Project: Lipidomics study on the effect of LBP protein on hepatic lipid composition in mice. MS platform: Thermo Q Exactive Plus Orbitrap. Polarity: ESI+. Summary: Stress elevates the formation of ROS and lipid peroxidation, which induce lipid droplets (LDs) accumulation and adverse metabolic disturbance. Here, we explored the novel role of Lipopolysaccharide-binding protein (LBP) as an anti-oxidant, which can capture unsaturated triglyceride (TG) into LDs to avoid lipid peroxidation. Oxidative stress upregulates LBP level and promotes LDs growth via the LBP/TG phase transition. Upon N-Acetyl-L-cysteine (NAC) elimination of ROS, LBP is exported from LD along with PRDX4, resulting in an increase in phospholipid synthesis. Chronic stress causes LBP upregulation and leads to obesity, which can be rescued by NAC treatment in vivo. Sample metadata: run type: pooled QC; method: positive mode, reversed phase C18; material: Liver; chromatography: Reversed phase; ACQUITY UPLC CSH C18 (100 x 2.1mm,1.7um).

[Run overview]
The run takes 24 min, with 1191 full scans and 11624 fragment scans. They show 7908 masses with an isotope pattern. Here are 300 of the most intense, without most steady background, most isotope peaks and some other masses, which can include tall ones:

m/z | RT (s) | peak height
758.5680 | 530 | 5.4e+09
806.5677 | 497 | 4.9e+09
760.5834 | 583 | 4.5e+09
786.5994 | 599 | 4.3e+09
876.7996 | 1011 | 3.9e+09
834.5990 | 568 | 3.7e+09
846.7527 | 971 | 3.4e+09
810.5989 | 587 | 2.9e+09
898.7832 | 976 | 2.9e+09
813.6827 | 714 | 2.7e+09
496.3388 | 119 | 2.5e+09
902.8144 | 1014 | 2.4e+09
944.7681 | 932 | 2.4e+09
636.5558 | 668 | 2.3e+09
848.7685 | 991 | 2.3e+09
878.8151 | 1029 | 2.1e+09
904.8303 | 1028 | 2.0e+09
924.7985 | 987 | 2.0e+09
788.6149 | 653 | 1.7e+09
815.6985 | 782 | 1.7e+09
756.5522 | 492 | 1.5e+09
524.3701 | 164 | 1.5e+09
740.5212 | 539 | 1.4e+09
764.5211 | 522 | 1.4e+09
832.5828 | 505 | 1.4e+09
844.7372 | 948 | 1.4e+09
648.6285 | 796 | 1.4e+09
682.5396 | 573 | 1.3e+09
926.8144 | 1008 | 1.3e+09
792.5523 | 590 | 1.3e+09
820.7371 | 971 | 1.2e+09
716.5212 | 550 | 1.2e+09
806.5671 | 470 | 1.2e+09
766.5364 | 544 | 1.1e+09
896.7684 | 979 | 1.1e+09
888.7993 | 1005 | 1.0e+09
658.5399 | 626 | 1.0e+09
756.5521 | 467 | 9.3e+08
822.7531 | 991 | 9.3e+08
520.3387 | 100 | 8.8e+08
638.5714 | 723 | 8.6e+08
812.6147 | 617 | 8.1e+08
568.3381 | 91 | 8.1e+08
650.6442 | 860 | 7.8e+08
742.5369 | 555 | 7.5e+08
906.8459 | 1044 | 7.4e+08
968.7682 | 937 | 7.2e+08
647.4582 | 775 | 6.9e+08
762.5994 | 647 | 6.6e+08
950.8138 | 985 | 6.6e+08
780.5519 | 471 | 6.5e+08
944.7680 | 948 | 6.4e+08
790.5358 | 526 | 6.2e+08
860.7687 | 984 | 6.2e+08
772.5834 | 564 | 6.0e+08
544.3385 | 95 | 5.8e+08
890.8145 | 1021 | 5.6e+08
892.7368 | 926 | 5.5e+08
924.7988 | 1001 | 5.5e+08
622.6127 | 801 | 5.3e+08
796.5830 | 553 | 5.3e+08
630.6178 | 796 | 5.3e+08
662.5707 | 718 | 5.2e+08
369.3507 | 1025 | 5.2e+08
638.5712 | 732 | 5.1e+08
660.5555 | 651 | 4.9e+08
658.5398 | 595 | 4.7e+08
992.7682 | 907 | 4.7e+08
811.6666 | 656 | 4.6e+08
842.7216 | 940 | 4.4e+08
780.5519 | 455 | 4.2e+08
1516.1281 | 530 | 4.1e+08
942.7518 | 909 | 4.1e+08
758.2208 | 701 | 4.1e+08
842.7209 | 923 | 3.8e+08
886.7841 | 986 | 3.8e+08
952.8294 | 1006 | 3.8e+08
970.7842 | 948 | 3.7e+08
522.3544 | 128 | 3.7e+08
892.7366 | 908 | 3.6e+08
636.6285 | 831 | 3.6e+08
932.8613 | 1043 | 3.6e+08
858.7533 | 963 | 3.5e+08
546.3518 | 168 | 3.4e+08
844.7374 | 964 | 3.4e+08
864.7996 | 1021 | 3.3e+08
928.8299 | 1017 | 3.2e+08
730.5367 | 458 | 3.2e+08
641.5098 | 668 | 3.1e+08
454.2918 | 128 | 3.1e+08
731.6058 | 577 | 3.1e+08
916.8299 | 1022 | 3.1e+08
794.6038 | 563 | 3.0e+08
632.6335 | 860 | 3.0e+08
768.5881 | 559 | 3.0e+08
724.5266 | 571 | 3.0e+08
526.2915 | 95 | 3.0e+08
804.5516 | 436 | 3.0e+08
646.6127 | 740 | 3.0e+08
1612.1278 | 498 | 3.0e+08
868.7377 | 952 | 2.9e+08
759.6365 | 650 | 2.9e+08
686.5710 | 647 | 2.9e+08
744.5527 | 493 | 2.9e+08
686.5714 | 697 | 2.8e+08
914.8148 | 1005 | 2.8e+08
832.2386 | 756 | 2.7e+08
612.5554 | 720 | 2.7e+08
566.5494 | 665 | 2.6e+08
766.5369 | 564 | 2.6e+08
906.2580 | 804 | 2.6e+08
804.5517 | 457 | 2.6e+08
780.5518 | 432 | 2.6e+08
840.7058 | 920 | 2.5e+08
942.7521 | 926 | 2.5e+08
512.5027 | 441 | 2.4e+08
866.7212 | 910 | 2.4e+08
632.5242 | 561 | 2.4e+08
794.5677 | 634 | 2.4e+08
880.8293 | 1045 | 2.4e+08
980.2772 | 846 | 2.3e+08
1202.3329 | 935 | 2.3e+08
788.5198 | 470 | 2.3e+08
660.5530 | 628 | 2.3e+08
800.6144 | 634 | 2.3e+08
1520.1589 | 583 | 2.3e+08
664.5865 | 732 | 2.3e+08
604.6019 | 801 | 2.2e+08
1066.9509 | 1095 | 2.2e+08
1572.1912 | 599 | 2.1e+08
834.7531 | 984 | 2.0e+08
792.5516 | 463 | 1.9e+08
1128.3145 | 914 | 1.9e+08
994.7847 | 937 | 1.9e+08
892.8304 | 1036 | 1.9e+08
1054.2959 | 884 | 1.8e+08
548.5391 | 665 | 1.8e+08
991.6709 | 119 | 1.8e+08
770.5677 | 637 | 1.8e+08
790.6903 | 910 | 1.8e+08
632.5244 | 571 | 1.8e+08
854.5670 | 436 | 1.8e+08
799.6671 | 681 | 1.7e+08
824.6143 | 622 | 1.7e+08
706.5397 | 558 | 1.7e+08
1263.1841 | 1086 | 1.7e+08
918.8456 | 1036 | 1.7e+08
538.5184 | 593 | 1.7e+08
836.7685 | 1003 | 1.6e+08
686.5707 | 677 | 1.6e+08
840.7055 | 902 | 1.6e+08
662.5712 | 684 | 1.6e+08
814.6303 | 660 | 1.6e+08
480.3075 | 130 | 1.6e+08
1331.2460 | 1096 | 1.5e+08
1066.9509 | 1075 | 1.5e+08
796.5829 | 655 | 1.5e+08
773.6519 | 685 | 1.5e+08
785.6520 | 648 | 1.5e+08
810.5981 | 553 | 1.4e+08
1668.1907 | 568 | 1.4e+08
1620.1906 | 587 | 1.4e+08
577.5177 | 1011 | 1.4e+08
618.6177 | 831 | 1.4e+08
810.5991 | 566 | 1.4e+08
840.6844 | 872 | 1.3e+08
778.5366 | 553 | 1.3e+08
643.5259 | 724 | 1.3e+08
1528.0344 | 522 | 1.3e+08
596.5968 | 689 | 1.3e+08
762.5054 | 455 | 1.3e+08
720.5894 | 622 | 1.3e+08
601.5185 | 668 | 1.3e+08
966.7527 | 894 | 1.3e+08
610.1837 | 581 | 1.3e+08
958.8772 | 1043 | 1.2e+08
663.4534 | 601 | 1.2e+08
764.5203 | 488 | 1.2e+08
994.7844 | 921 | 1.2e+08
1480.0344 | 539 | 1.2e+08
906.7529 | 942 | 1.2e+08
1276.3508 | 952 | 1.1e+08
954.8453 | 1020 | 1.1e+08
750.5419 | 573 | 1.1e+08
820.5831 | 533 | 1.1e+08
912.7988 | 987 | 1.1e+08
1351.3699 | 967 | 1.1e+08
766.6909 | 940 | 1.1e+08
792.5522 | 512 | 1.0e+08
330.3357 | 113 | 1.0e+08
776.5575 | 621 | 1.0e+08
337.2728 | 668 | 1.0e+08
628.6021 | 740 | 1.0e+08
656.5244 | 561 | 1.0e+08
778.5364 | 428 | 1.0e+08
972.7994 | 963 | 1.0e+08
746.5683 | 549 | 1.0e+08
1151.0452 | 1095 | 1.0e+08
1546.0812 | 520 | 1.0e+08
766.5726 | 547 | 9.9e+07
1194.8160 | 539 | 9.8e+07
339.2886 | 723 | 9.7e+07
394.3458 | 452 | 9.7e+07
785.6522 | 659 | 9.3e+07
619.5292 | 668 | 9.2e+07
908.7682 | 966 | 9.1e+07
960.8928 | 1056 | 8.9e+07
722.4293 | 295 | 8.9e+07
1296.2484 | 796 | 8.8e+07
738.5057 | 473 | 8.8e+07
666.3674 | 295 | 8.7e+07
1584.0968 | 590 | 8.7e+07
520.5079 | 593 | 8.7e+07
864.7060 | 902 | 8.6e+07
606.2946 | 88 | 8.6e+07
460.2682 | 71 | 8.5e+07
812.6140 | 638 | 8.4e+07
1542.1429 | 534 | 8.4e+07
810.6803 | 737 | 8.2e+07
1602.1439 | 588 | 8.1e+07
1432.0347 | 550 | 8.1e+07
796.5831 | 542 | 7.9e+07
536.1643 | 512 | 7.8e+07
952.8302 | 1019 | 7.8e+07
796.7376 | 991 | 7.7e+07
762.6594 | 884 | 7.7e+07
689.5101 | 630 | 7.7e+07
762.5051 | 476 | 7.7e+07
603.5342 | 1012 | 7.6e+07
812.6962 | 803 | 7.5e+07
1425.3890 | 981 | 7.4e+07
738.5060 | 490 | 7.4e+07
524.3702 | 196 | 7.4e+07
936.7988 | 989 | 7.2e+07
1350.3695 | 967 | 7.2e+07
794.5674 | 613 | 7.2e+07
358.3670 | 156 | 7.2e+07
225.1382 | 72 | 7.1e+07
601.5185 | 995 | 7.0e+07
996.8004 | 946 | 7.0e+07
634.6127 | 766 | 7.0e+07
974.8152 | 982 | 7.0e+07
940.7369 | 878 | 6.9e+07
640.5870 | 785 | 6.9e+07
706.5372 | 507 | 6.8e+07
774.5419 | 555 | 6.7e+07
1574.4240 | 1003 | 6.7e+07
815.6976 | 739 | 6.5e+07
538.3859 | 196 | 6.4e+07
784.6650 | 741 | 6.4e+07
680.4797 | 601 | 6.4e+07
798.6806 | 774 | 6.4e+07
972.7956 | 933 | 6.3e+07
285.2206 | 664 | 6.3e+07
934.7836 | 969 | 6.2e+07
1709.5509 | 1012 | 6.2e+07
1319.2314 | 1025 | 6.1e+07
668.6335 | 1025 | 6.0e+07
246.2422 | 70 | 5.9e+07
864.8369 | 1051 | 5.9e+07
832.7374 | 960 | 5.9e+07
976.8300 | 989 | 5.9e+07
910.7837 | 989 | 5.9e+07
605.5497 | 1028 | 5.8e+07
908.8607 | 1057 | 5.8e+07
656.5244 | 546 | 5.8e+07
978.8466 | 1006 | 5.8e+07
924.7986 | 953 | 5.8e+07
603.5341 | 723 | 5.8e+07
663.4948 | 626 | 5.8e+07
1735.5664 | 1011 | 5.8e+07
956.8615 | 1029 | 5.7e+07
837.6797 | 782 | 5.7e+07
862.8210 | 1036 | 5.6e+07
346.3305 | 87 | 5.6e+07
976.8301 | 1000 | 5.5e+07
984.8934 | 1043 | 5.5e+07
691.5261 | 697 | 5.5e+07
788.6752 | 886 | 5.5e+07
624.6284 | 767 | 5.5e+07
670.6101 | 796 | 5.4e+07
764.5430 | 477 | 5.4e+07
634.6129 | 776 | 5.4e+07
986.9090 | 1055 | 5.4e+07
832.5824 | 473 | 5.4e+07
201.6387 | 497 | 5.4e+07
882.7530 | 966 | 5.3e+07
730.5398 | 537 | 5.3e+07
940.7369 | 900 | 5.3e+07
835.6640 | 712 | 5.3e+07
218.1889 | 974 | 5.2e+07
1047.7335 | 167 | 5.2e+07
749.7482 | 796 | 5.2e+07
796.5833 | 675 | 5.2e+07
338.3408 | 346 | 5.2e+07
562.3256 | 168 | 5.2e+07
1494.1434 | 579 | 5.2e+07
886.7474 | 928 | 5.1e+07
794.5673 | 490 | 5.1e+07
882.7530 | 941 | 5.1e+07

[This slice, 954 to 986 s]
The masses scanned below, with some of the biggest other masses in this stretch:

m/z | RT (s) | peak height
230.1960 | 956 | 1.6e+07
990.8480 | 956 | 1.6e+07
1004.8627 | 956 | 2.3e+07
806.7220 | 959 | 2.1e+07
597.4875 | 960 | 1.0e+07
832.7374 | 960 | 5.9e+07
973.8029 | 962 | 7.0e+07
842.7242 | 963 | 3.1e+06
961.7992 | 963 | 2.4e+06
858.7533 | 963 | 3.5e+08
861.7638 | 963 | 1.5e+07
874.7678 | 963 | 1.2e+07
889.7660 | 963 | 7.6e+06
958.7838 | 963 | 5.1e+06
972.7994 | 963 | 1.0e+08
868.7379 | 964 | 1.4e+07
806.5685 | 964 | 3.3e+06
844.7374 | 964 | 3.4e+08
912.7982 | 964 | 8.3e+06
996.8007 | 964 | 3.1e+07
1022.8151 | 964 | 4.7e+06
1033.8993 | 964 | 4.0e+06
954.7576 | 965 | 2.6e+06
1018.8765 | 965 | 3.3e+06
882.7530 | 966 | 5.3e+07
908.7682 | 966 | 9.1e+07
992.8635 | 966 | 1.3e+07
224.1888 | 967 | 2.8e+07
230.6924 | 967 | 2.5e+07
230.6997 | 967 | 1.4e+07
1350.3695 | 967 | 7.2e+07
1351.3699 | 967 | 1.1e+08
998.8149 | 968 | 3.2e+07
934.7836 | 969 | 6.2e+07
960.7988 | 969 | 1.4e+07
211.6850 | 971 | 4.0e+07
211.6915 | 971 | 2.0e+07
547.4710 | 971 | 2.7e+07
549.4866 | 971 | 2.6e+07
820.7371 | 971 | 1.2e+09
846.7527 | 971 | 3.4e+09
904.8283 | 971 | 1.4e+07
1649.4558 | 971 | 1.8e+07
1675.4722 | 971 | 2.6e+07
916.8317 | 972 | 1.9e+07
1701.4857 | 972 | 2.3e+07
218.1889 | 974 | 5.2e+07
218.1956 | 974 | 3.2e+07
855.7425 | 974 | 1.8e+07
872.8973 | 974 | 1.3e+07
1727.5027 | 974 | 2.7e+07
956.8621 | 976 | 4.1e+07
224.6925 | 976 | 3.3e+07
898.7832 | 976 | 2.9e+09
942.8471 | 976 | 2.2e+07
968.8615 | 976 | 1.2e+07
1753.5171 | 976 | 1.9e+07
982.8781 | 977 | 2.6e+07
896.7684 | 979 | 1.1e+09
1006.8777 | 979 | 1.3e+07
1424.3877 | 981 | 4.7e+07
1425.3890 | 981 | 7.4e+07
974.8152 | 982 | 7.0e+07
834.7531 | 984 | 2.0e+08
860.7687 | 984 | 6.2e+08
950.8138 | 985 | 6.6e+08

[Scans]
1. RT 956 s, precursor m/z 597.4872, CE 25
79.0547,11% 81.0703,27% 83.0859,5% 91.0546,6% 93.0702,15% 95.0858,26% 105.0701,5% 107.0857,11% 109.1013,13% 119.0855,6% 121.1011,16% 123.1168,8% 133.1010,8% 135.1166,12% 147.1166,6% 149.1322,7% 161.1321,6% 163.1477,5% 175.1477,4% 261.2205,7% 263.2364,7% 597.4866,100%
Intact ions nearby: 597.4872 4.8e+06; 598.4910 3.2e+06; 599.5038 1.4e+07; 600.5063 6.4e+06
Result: Ion formula probably C39H65O4+.
Fragment ions: 79.0547 C6H7+; 81.0703 C6H9+; 83.0859 C6H11+; 91.0546 C7H7+; 93.0702 C7H9+; 95.0858 C7H11+; 105.0701 C8H9+; 107.0857 C8H11+; 109.1013 C8H13+; 119.0855 C9H11+; 121.1011 C9H13+; 123.1168 C9H15+; 133.1010 C10H13+; 135.1166 C10H15+; 147.1166 C11H15+; 149.1322 C11H17+; 161.1321 C12H17+; 163.1477 C12H19+; 175.1477 C13H19+; 263.2364 C18H31O+; 597.4866 C39H65O4+ precursor

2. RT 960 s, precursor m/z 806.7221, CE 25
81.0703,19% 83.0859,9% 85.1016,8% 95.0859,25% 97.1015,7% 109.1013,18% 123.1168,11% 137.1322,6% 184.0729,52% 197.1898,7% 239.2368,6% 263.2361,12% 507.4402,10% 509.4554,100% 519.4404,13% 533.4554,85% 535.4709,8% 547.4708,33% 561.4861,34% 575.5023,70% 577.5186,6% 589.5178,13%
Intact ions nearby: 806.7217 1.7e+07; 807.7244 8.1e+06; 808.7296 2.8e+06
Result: triacylglycerol; TG 47:2; C50H92O6; [M+NH4]+.
Fragment ions: 81.0703 C6H9+; 83.0859 C6H11+; 85.1016 C6H13+; 95.0859 C7H11+; 97.1015 C7H13+; 109.1013 C8H13+; 123.1168 C9H15+; 137.1322 C10H17+; 197.1898 C13H25O+; 239.2368 C16H31O+; 507.4402 C32H59O4+; 509.4554 C32H61O4+; 519.4404 C33H59O4+; 533.4554 C34H61O4+; 535.4709 C34H63O4+; 547.4708 C35H63O4+; 575.5023 C37H67O4+; 577.5186 C37H69O4+; 589.5178 C38H69O4+

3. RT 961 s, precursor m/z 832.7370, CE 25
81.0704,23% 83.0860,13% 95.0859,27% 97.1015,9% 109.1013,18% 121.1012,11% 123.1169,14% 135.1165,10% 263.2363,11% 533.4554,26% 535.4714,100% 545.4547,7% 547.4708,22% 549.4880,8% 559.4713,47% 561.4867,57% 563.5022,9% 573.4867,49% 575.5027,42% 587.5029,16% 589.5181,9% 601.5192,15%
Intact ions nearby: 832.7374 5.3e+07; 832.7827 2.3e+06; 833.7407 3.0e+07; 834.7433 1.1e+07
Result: Level 3: TG 49:3 | C52H94O6 | [M+NH4]+. Only the total of carbons and double bonds is known.
Fragment ions: 81.0704 C6H9+; 83.0860 C6H11+; 95.0859 C7H11+; 97.1015 C7H13+; 109.1013 C8H13+; 121.1012 C9H13+; 123.1169 C9H15+; 135.1165 C10H15+; 533.4554 C34H61O4+; 535.4714 C34H63O4+; 549.4880 C35H65O4+; 559.4713 C36H63O4+; 561.4867 C36H65O4+; 563.5022 C36H67O4+; 573.4867 C37H65O4+; 575.5027 C37H67O4+; 587.5029 C38H67O4+; 589.5181 C38H69O4+; 601.5192 C39H69O4+

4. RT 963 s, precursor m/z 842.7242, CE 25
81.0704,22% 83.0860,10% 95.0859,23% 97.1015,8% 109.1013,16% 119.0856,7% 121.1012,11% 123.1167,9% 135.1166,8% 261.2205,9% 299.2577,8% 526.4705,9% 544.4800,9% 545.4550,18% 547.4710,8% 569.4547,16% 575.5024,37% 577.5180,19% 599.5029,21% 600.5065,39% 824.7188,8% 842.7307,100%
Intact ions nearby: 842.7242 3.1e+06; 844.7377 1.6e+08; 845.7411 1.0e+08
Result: triacylglycerol; TG 50:5; C53H92O6; [M+NH4]+.
Fragment ions: 81.0704 C6H9+; 83.0860 C6H11+; 95.0859 C7H11+; 97.1015 C7H13+; 109.1013 C8H13+; 119.0856 C9H11+; 121.1012 C9H13+; 123.1167 C9H15+; 135.1166 C10H15+; 299.2577 C18H35O3+; 547.4710 C35H63O4+; 575.5024 C37H67O4+; 577.5180 C37H69O4+; 599.5029 C39H67O4+; 842.7307 C53H96NO6+ precursor

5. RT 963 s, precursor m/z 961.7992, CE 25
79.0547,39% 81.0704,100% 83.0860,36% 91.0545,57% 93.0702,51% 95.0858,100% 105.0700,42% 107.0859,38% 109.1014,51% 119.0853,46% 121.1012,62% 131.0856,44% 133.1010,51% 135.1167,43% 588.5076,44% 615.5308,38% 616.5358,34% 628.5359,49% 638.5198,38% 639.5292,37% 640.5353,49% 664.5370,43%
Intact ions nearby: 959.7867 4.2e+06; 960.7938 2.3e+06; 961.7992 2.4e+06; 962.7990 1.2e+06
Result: Composition C61H105N2O6+; not identified further. This ion alone may not settle the call.
Fragment ions: 79.0547 C6H7+; 81.0704 C6H9+; 83.0860 C6H11+; 91.0545 C7H7+; 93.0702 C7H9+; 95.0858 C7H11+; 105.0700 C8H9+; 107.0859 C8H11+; 109.1014 C8H13+; 119.0853 C9H11+; 121.1012 C9H13+; 131.0856 C10H11+; 133.1010 C10H13+; 135.1167 C10H15+; 615.5308 C35H71N2O6+; 616.5358 C42H68N2O+•; 628.5359 C43H68N2O+•; 639.5292 C37H71N2O6+; 640.5353 C44H68N2O+•; 664.5370 C39H72N2O6+•

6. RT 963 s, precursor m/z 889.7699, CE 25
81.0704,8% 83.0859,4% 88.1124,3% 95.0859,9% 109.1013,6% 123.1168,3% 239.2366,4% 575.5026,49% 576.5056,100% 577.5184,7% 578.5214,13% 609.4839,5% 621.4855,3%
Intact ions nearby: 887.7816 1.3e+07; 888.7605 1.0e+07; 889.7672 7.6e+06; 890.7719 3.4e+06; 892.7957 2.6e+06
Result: Composition C55H102NO7+; not identified further. What was isolated is the M+1 isotope of that ion.

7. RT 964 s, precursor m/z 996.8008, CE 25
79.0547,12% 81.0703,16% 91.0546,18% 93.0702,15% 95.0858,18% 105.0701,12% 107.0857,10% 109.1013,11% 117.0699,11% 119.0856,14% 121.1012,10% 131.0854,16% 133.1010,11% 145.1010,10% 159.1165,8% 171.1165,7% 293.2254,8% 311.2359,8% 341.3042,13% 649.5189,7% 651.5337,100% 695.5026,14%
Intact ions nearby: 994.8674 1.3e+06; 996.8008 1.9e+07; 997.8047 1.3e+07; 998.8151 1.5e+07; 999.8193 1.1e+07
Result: Ion formula probably C65H106NO6+.
Fragment ions: 79.0547 C6H7+; 81.0703 C6H9+; 91.0546 C7H7+; 93.0702 C7H9+; 95.0858 C7H11+; 105.0701 C8H9+; 107.0857 C8H11+; 109.1013 C8H13+; 117.0699 C9H9+; 119.0856 C9H11+; 121.1012 C9H13+; 131.0854 C10H11+; 133.1010 C10H13+; 145.1010 C11H13+; 159.1165 C12H15+; 171.1165 C13H15+; 649.5189 C43H69O4+; 651.5337 C43H71O4+; 695.5026 C47H67O4+

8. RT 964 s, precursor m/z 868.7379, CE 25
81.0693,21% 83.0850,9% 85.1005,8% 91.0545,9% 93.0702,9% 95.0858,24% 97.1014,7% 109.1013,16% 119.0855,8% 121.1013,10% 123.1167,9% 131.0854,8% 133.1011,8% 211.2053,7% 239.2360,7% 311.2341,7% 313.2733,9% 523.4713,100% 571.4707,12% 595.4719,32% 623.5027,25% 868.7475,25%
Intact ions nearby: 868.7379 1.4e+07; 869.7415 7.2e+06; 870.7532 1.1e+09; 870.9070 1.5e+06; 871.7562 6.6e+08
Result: Lipid: TG 52:6 (C55H94O6, [M+NH4]+).
Fragment ions: 81.0693 C6H9+; 83.0850 C6H11+; 85.1005 C6H13+; 91.0545 C7H7+; 93.0702 C7H9+; 95.0858 C7H11+; 97.1014 C7H13+; 109.1013 C8H13+; 119.0855 C9H11+; 121.1013 C9H13+; 123.1167 C9H15+; 131.0854 C10H11+; 133.1011 C10H13+; 211.2053 C14H27O+; 313.2733 C19H37O3+; 523.4713 C33H63O4+; 595.4719 C39H63O4+; 623.5027 C41H67O4+; 868.7475 C55H98NO6+ precursor

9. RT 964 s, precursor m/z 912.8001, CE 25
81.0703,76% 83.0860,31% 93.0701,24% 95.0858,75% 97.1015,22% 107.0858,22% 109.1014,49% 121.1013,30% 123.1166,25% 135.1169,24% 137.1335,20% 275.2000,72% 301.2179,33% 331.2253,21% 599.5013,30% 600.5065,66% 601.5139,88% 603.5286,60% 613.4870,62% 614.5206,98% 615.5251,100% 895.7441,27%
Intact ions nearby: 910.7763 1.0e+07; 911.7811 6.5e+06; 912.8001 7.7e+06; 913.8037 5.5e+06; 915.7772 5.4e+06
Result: Composition C58H106NO6+; not identified further. Likely class: Glycerolipids.
Fragment ions: 81.0703 C6H9+; 83.0860 C6H11+; 93.0701 C7H9+; 95.0858 C7H11+; 97.1015 C7H13+; 107.0858 C8H11+; 109.1014 C8H13+; 121.1013 C9H13+; 123.1166 C9H15+; 135.1169 C10H15+; 137.1335 C10H17+; 275.2000 C18H27O2+; 301.2179 C20H29O2+; 615.5251 C39H69NO4+•

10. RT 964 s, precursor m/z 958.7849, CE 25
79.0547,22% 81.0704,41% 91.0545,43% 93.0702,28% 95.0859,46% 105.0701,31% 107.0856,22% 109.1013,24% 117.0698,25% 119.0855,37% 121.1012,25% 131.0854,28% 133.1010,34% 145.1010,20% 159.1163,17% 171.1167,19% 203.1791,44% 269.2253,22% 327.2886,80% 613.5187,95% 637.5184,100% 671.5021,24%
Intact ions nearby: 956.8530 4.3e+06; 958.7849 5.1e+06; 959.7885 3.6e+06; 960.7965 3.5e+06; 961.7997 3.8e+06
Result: Composition C62H104NO6+; not identified further. Likely class: Glycerolipids.
Fragment ions: 79.0547 C6H7+; 81.0704 C6H9+; 91.0545 C7H7+; 93.0702 C7H9+; 95.0859 C7H11+; 105.0701 C8H9+; 107.0856 C8H11+; 109.1013 C8H13+; 117.0698 C9H9+; 119.0855 C9H11+; 121.1012 C9H13+; 131.0854 C10H11+; 133.1010 C10H13+; 145.1010 C11H13+; 159.1163 C12H15+; 171.1167 C13H15+; 203.1791 C15H23+; 327.2886 C20H39O3+; 613.5187 C40H69O4+; 637.5184 C42H69O4+; 671.5021 C45H67O4+

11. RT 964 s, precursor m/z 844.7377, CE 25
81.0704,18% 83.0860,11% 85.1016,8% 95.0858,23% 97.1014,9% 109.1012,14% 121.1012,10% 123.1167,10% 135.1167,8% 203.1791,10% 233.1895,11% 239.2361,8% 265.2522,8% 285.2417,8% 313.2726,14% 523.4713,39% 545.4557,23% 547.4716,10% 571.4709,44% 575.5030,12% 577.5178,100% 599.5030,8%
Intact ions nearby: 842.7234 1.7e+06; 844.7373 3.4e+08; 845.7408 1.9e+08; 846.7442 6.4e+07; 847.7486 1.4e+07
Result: [M+NH4]+ of TG 50:4, C53H94O6 (rule-based lipid annotation). Only the total of carbons and double bonds is known.
Fragment ions: 81.0704 C6H9+; 83.0860 C6H11+; 85.1016 C6H13+; 95.0858 C7H11+; 97.1014 C7H13+; 109.1012 C8H13+; 121.1012 C9H13+; 123.1167 C9H15+; 135.1167 C10H15+; 203.1791 C15H23+; 233.1895 C16H25O+; 265.2522 C18H33O+; 523.4713 C33H63O4+; 545.4557 C35H61O4+; 547.4716 C35H63O4+; 571.4709 C37H63O4+; 575.5030 C37H67O4+; 577.5178 C37H69O4+; 599.5030 C39H67O4+

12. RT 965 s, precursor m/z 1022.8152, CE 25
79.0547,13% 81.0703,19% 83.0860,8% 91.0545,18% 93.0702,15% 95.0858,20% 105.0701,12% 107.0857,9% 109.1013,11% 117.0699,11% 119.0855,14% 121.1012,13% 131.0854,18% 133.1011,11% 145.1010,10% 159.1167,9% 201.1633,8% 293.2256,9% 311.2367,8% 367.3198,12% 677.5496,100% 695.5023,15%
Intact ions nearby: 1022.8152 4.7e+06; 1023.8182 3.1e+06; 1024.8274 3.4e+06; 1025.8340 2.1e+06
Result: Ion formula probably C67H108NO6+.
Fragment ions: 79.0547 C6H7+; 81.0703 C6H9+; 83.0860 C6H11+; 91.0545 C7H7+; 93.0702 C7H9+; 95.0858 C7H11+; 105.0701 C8H9+; 107.0857 C8H11+; 109.1013 C8H13+; 117.0699 C9H9+; 119.0855 C9H11+; 121.1012 C9H13+; 131.0854 C10H11+; 133.1011 C10H13+; 145.1010 C11H13+; 159.1167 C12H15+; 201.1633 C15H21+; 311.2367 C22H31O+; 367.3198 C23H43O3+; 677.5496 C45H73O4+; 695.5023 C47H67O4+

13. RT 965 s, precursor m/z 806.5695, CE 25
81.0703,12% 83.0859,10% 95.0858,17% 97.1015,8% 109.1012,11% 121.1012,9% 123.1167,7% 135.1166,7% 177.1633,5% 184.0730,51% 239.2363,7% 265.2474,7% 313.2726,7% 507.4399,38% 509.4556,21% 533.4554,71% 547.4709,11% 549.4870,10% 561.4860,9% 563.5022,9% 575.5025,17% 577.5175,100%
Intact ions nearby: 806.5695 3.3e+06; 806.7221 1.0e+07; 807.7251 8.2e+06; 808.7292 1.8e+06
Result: Ion formula probably C46H81NO8P+. Likely class: Glycerophospholipids. The spectrum may be mixed.
Fragment ions: 81.0703 C6H9+; 83.0859 C6H11+; 95.0858 C7H11+; 97.1015 C7H13+; 109.1012 C8H13+; 121.1012 C9H13+; 123.1167 C9H15+; 135.1166 C10H15+; 177.1633 C13H21+; 184.0730 C5H15NO4P+; 507.4399 C32H59O4+; 509.4556 C32H61O4+; 533.4554 C34H61O4+; 547.4709 C35H63O4+; 549.4870 C35H65O4+; 563.5022 C36H67O4+; 575.5025 C37H67O4+

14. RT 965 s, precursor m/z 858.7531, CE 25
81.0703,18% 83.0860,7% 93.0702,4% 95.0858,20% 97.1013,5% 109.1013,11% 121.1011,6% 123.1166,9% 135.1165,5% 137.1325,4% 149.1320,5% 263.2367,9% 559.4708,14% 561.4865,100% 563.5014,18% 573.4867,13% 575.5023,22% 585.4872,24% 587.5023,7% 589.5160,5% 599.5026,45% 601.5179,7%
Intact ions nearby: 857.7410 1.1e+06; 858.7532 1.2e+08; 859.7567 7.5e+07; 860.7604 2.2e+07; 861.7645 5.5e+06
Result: Level 3: TG 51:4 | C54H96O6 | [M+NH4]+.
Fragment ions: 81.0703 C6H9+; 83.0860 C6H11+; 93.0702 C7H9+; 95.0858 C7H11+; 97.1013 C7H13+; 109.1013 C8H13+; 121.1011 C9H13+; 123.1166 C9H15+; 135.1165 C10H15+; 137.1325 C10H17+; 149.1320 C11H17+; 263.2367 C18H31O+; 559.4708 C36H63O4+; 561.4865 C36H65O4+; 573.4867 C37H65O4+; 575.5023 C37H67O4+; 585.4872 C38H65O4+; 587.5023 C38H67O4+; 599.5026 C39H67O4+; 601.5179 C39H69O4+

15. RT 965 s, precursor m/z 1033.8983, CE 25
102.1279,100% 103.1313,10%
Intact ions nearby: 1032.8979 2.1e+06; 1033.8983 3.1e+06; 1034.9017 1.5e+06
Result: Ion formula probably C67H118NO6+. What was isolated is the M+1 isotope of that ion.

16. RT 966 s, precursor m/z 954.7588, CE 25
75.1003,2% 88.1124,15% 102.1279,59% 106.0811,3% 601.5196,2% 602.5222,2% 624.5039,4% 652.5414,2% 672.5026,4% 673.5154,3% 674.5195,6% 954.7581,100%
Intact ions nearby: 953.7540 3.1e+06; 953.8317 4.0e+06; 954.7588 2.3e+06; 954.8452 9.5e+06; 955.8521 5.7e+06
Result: Composition C61H102NaO6+; not identified further. What was isolated is the M+1 isotope of that ion. The spectrum may be mixed.

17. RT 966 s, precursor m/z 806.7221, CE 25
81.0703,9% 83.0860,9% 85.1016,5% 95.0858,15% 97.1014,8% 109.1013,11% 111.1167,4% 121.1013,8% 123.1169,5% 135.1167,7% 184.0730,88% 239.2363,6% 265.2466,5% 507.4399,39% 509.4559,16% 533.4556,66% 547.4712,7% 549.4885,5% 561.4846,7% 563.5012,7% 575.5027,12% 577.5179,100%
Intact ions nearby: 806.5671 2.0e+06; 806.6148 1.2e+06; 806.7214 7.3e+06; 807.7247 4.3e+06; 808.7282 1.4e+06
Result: Lipid: TG 47:2 (C50H92O6, [M+NH4]+).
Fragment ions: 81.0703 C6H9+; 83.0860 C6H11+; 85.1016 C6H13+; 95.0858 C7H11+; 97.1014 C7H13+; 109.1013 C8H13+; 111.1167 C8H15+; 121.1013 C9H13+; 123.1169 C9H15+; 135.1167 C10H15+; 507.4399 C32H59O4+; 509.4559 C32H61O4+; 533.4556 C34H61O4+; 547.4712 C35H63O4+; 549.4885 C35H65O4+; 575.5027 C37H67O4+; 577.5179 C37H69O4+

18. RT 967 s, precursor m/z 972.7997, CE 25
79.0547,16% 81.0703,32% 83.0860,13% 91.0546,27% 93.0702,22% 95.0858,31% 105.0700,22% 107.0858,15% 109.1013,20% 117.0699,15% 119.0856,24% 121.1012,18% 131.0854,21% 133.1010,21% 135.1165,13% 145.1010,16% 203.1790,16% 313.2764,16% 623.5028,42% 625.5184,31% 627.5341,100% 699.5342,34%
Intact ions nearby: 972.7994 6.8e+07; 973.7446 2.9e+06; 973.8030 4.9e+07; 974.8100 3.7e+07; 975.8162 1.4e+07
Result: Lipid: TG 60:10 (C63H102O6, [M+NH4]+). Only the total of carbons and double bonds is known.
Fragment ions: 79.0547 C6H7+; 81.0703 C6H9+; 83.0860 C6H11+; 91.0546 C7H7+; 93.0702 C7H9+; 95.0858 C7H11+; 105.0700 C8H9+; 107.0858 C8H11+; 109.1013 C8H13+; 117.0699 C9H9+; 119.0856 C9H11+; 121.1012 C9H13+; 131.0854 C10H11+; 133.1010 C10H13+; 135.1165 C10H15+; 145.1010 C11H13+; 203.1790 C15H23+; 313.2764 C22H35N+•; 623.5028 C41H67O4+; 625.5184 C41H69O4+; 627.5341 C41H71O4+; 699.5342 C47H71O4+

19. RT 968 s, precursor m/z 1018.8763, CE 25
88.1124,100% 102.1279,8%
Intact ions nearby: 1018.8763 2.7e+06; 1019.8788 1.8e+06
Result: Ion formula probably C66H116NO6+. Likely class: Glycerolipids.

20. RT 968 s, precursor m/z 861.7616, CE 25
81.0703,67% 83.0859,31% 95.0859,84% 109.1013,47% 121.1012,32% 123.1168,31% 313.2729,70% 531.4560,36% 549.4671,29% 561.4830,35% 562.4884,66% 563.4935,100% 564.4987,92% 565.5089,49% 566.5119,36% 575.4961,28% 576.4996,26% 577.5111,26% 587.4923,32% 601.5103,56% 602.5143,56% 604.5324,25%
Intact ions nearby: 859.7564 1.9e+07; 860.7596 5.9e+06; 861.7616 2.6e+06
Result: Composition C53H101N2O6+; not identified further. This ion alone may not settle the call.
Fragment ions: 81.0703 C6H9+; 83.0859 C6H11+; 95.0859 C7H11+; 109.1013 C8H13+; 121.1012 C9H13+; 123.1168 C9H15+; 561.4830 C31H65N2O6+; 563.4935 C35H65NO4+•; 564.4987 C35H66NO4+; 576.4996 C36H66NO4+; 587.4923 C37H65NO4+•; 601.5103 C38H67NO4+•; 602.5143 C38H68NO4+; 604.5324 C38H70NO4+

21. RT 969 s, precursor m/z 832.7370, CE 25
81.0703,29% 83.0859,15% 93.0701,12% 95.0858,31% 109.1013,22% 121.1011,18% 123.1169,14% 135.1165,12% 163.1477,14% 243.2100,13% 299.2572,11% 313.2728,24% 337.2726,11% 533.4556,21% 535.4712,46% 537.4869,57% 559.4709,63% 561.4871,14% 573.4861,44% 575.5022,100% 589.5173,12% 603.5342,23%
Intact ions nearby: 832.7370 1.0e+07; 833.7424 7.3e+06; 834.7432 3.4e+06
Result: [M+NH4]+ of TG 49:3, C52H94O6 (rule-based lipid annotation).
Fragment ions: 81.0703 C6H9+; 83.0859 C6H11+; 93.0701 C7H9+; 95.0858 C7H11+; 109.1013 C8H13+; 121.1011 C9H13+; 123.1169 C9H15+; 135.1165 C10H15+; 163.1477 C12H19+; 533.4556 C34H61O4+; 535.4712 C34H63O4+; 537.4869 C34H65O4+; 559.4709 C36H63O4+; 561.4871 C36H65O4+; 575.5022 C37H67O4+; 603.5342 C39H71O4+

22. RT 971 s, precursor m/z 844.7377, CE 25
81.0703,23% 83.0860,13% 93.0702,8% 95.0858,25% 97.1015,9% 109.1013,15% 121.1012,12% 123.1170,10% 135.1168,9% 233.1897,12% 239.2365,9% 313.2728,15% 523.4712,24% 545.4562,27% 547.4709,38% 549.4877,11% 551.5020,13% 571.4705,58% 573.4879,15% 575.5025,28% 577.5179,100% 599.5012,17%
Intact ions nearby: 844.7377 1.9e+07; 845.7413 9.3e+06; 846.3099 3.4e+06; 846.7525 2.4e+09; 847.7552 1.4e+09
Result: Level 3: TG 50:4 | C53H94O6 | [M+NH4]+. Only the total of carbons and double bonds is known.
Fragment ions: 81.0703 C6H9+; 83.0860 C6H11+; 93.0702 C7H9+; 95.0858 C7H11+; 97.1015 C7H13+; 109.1013 C8H13+; 121.1012 C9H13+; 123.1170 C9H15+; 135.1168 C10H15+; 233.1897 C16H25O+; 239.2365 C16H31O+; 523.4712 C33H63O4+; 545.4562 C35H61O4+; 547.4709 C35H63O4+; 549.4877 C35H65O4+; 573.4879 C37H65O4+; 575.5025 C37H67O4+; 577.5179 C37H69O4+

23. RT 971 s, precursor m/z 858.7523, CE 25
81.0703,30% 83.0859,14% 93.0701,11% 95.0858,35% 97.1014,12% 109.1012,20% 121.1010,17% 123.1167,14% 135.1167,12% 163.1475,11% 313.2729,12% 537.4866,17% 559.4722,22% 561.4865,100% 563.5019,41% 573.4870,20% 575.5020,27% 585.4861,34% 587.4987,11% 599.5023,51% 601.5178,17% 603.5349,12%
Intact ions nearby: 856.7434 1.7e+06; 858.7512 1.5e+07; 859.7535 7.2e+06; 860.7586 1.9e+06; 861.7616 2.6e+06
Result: Lipid: TG 51:4 (C54H96O6, [M+NH4]+).
Fragment ions: 81.0703 C6H9+; 83.0859 C6H11+; 93.0701 C7H9+; 95.0858 C7H11+; 97.1014 C7H13+; 109.1012 C8H13+; 121.1010 C9H13+; 123.1167 C9H15+; 135.1167 C10H15+; 163.1475 C12H19+; 537.4866 C34H65O4+; 559.4722 C36H63O4+; 561.4865 C36H65O4+; 573.4870 C37H65O4+; 599.5023 C39H67O4+; 601.5178 C39H69O4+; 603.5349 C39H71O4+

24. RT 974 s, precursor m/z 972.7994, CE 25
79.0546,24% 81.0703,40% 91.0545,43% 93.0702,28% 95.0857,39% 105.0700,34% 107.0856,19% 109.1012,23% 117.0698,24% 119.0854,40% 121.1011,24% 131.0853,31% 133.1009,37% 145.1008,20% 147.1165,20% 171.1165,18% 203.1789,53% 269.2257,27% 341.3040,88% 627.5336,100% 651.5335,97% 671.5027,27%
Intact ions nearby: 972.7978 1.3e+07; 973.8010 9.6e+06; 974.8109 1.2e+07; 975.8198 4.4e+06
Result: triacylglycerol; TG 60:10; C63H102O6; [M+NH4]+.
Fragment ions: 79.0546 C6H7+; 81.0703 C6H9+; 91.0545 C7H7+; 93.0702 C7H9+; 95.0857 C7H11+; 105.0700 C8H9+; 107.0856 C8H11+; 109.1012 C8H13+; 117.0698 C9H9+; 119.0854 C9H11+; 121.1011 C9H13+; 131.0853 C10H11+; 133.1009 C10H13+; 145.1008 C11H13+; 147.1165 C11H15+; 171.1165 C13H15+; 203.1789 C15H23+; 627.5336 C41H71O4+; 651.5335 C43H71O4+; 671.5027 C45H67O4+

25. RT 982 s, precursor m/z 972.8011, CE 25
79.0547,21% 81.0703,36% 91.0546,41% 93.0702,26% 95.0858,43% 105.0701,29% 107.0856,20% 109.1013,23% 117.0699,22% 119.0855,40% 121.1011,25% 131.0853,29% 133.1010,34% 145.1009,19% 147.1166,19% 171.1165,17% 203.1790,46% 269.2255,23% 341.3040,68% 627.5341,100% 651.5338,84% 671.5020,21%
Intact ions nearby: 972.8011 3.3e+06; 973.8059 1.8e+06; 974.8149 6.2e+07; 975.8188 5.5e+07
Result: Level 3: TG 60:10 | C63H102O6 | [M+NH4]+. Only the total of carbons and double bonds is known.
Fragment ions: 79.0547 C6H7+; 81.0703 C6H9+; 91.0546 C7H7+; 93.0702 C7H9+; 95.0858 C7H11+; 105.0701 C8H9+; 107.0856 C8H11+; 109.1013 C8H13+; 117.0699 C9H9+; 119.0855 C9H11+; 121.1011 C9H13+; 131.0853 C10H11+; 133.1010 C10H13+; 145.1009 C11H13+; 147.1166 C11H15+; 171.1165 C13H15+; 203.1790 C15H23+; 627.5341 C41H71O4+; 651.5338 C43H71O4+; 671.5020 C45H67O4+

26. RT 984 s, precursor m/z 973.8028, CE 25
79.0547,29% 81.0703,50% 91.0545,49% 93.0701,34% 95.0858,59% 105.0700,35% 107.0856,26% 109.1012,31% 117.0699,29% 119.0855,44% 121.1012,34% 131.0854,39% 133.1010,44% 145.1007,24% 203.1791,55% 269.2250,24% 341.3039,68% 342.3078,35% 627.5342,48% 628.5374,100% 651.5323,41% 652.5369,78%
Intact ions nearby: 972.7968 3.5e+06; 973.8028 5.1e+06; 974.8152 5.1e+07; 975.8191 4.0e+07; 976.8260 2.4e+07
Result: Composition C63H106NO6+; not identified further. Likely class: Glycerolipids. What was isolated is the M+1 isotope of that ion.

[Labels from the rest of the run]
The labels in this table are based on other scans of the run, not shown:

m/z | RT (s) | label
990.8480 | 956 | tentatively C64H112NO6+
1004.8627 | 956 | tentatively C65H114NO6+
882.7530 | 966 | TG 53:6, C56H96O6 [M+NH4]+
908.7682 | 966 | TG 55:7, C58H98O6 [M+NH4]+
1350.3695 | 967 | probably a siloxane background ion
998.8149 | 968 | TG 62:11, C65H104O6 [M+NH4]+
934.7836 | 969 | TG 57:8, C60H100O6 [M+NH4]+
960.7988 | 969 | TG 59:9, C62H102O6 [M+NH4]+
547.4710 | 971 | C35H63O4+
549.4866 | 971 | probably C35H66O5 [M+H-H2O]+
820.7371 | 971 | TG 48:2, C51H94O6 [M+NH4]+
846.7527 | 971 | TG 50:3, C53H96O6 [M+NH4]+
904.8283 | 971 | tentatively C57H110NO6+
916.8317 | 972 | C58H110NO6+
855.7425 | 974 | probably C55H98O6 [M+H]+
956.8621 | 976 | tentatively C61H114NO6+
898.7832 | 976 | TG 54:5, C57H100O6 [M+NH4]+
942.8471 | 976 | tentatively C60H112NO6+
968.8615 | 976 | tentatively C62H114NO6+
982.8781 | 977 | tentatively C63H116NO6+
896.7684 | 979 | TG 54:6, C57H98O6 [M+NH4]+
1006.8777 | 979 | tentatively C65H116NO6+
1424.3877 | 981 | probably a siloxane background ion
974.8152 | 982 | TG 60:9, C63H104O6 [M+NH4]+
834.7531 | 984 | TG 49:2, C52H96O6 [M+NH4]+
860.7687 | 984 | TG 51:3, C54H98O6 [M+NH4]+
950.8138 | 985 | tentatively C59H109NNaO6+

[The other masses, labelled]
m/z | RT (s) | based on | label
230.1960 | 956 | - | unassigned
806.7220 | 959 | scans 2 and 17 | TG 47:2, C50H92O6 [M+NH4]+
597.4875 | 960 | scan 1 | tentatively C39H65O4+
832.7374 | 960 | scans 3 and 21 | TG 49:3, C52H94O6 [M+NH4]+
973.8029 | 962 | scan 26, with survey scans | probably an isotope peak of 972.7994
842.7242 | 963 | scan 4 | TG 50:5, C53H92O6 [M+NH4]+
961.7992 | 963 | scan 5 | probably C61H105N2O6+
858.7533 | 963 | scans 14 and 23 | TG 51:4, C54H96O6 [M+NH4]+
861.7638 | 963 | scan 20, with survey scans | probably an isotope peak of 858.7533, and not the ion that its scan alone suggests
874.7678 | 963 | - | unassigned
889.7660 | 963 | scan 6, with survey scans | probably an isotope peak of 888.7627
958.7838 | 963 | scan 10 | C62H104NO6+
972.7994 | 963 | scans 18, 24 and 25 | TG 60:10, C63H102O6 [M+NH4]+
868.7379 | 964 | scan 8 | TG 52:6, C55H94O6 [M+NH4]+
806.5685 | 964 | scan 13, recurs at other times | tentatively C46H81NO8P+ (the spectrum may be mixed) (perhaps background, or a peak's tail)
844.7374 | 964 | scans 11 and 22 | TG 50:4, C53H94O6 [M+NH4]+
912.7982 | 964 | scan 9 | C58H106NO6+
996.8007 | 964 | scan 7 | tentatively C65H106NO6+
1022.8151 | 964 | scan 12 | tentatively C67H108NO6+
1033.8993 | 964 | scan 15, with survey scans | probably an isotope peak of 1032.8940
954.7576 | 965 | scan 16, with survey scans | probably an isotope peak of 953.7507
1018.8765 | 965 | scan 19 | tentatively C66H116NO6+
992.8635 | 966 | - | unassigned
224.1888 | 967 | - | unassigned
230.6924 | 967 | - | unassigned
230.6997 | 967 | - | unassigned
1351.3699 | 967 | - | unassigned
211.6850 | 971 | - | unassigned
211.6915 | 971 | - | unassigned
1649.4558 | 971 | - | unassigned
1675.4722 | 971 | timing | probably [2M+NH4]+ of the molecule that gives 846.7527 (TG 50:3)
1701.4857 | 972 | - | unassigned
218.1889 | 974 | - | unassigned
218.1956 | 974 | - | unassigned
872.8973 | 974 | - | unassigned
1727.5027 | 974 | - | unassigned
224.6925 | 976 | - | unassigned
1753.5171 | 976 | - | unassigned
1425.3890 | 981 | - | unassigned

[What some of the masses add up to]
- At 971 s, 2 masses probably come from one molecule, TG 50:3 (C53H96O6): 846.7527 [M+NH4]+ and 1675.4722 [2M+NH4]+.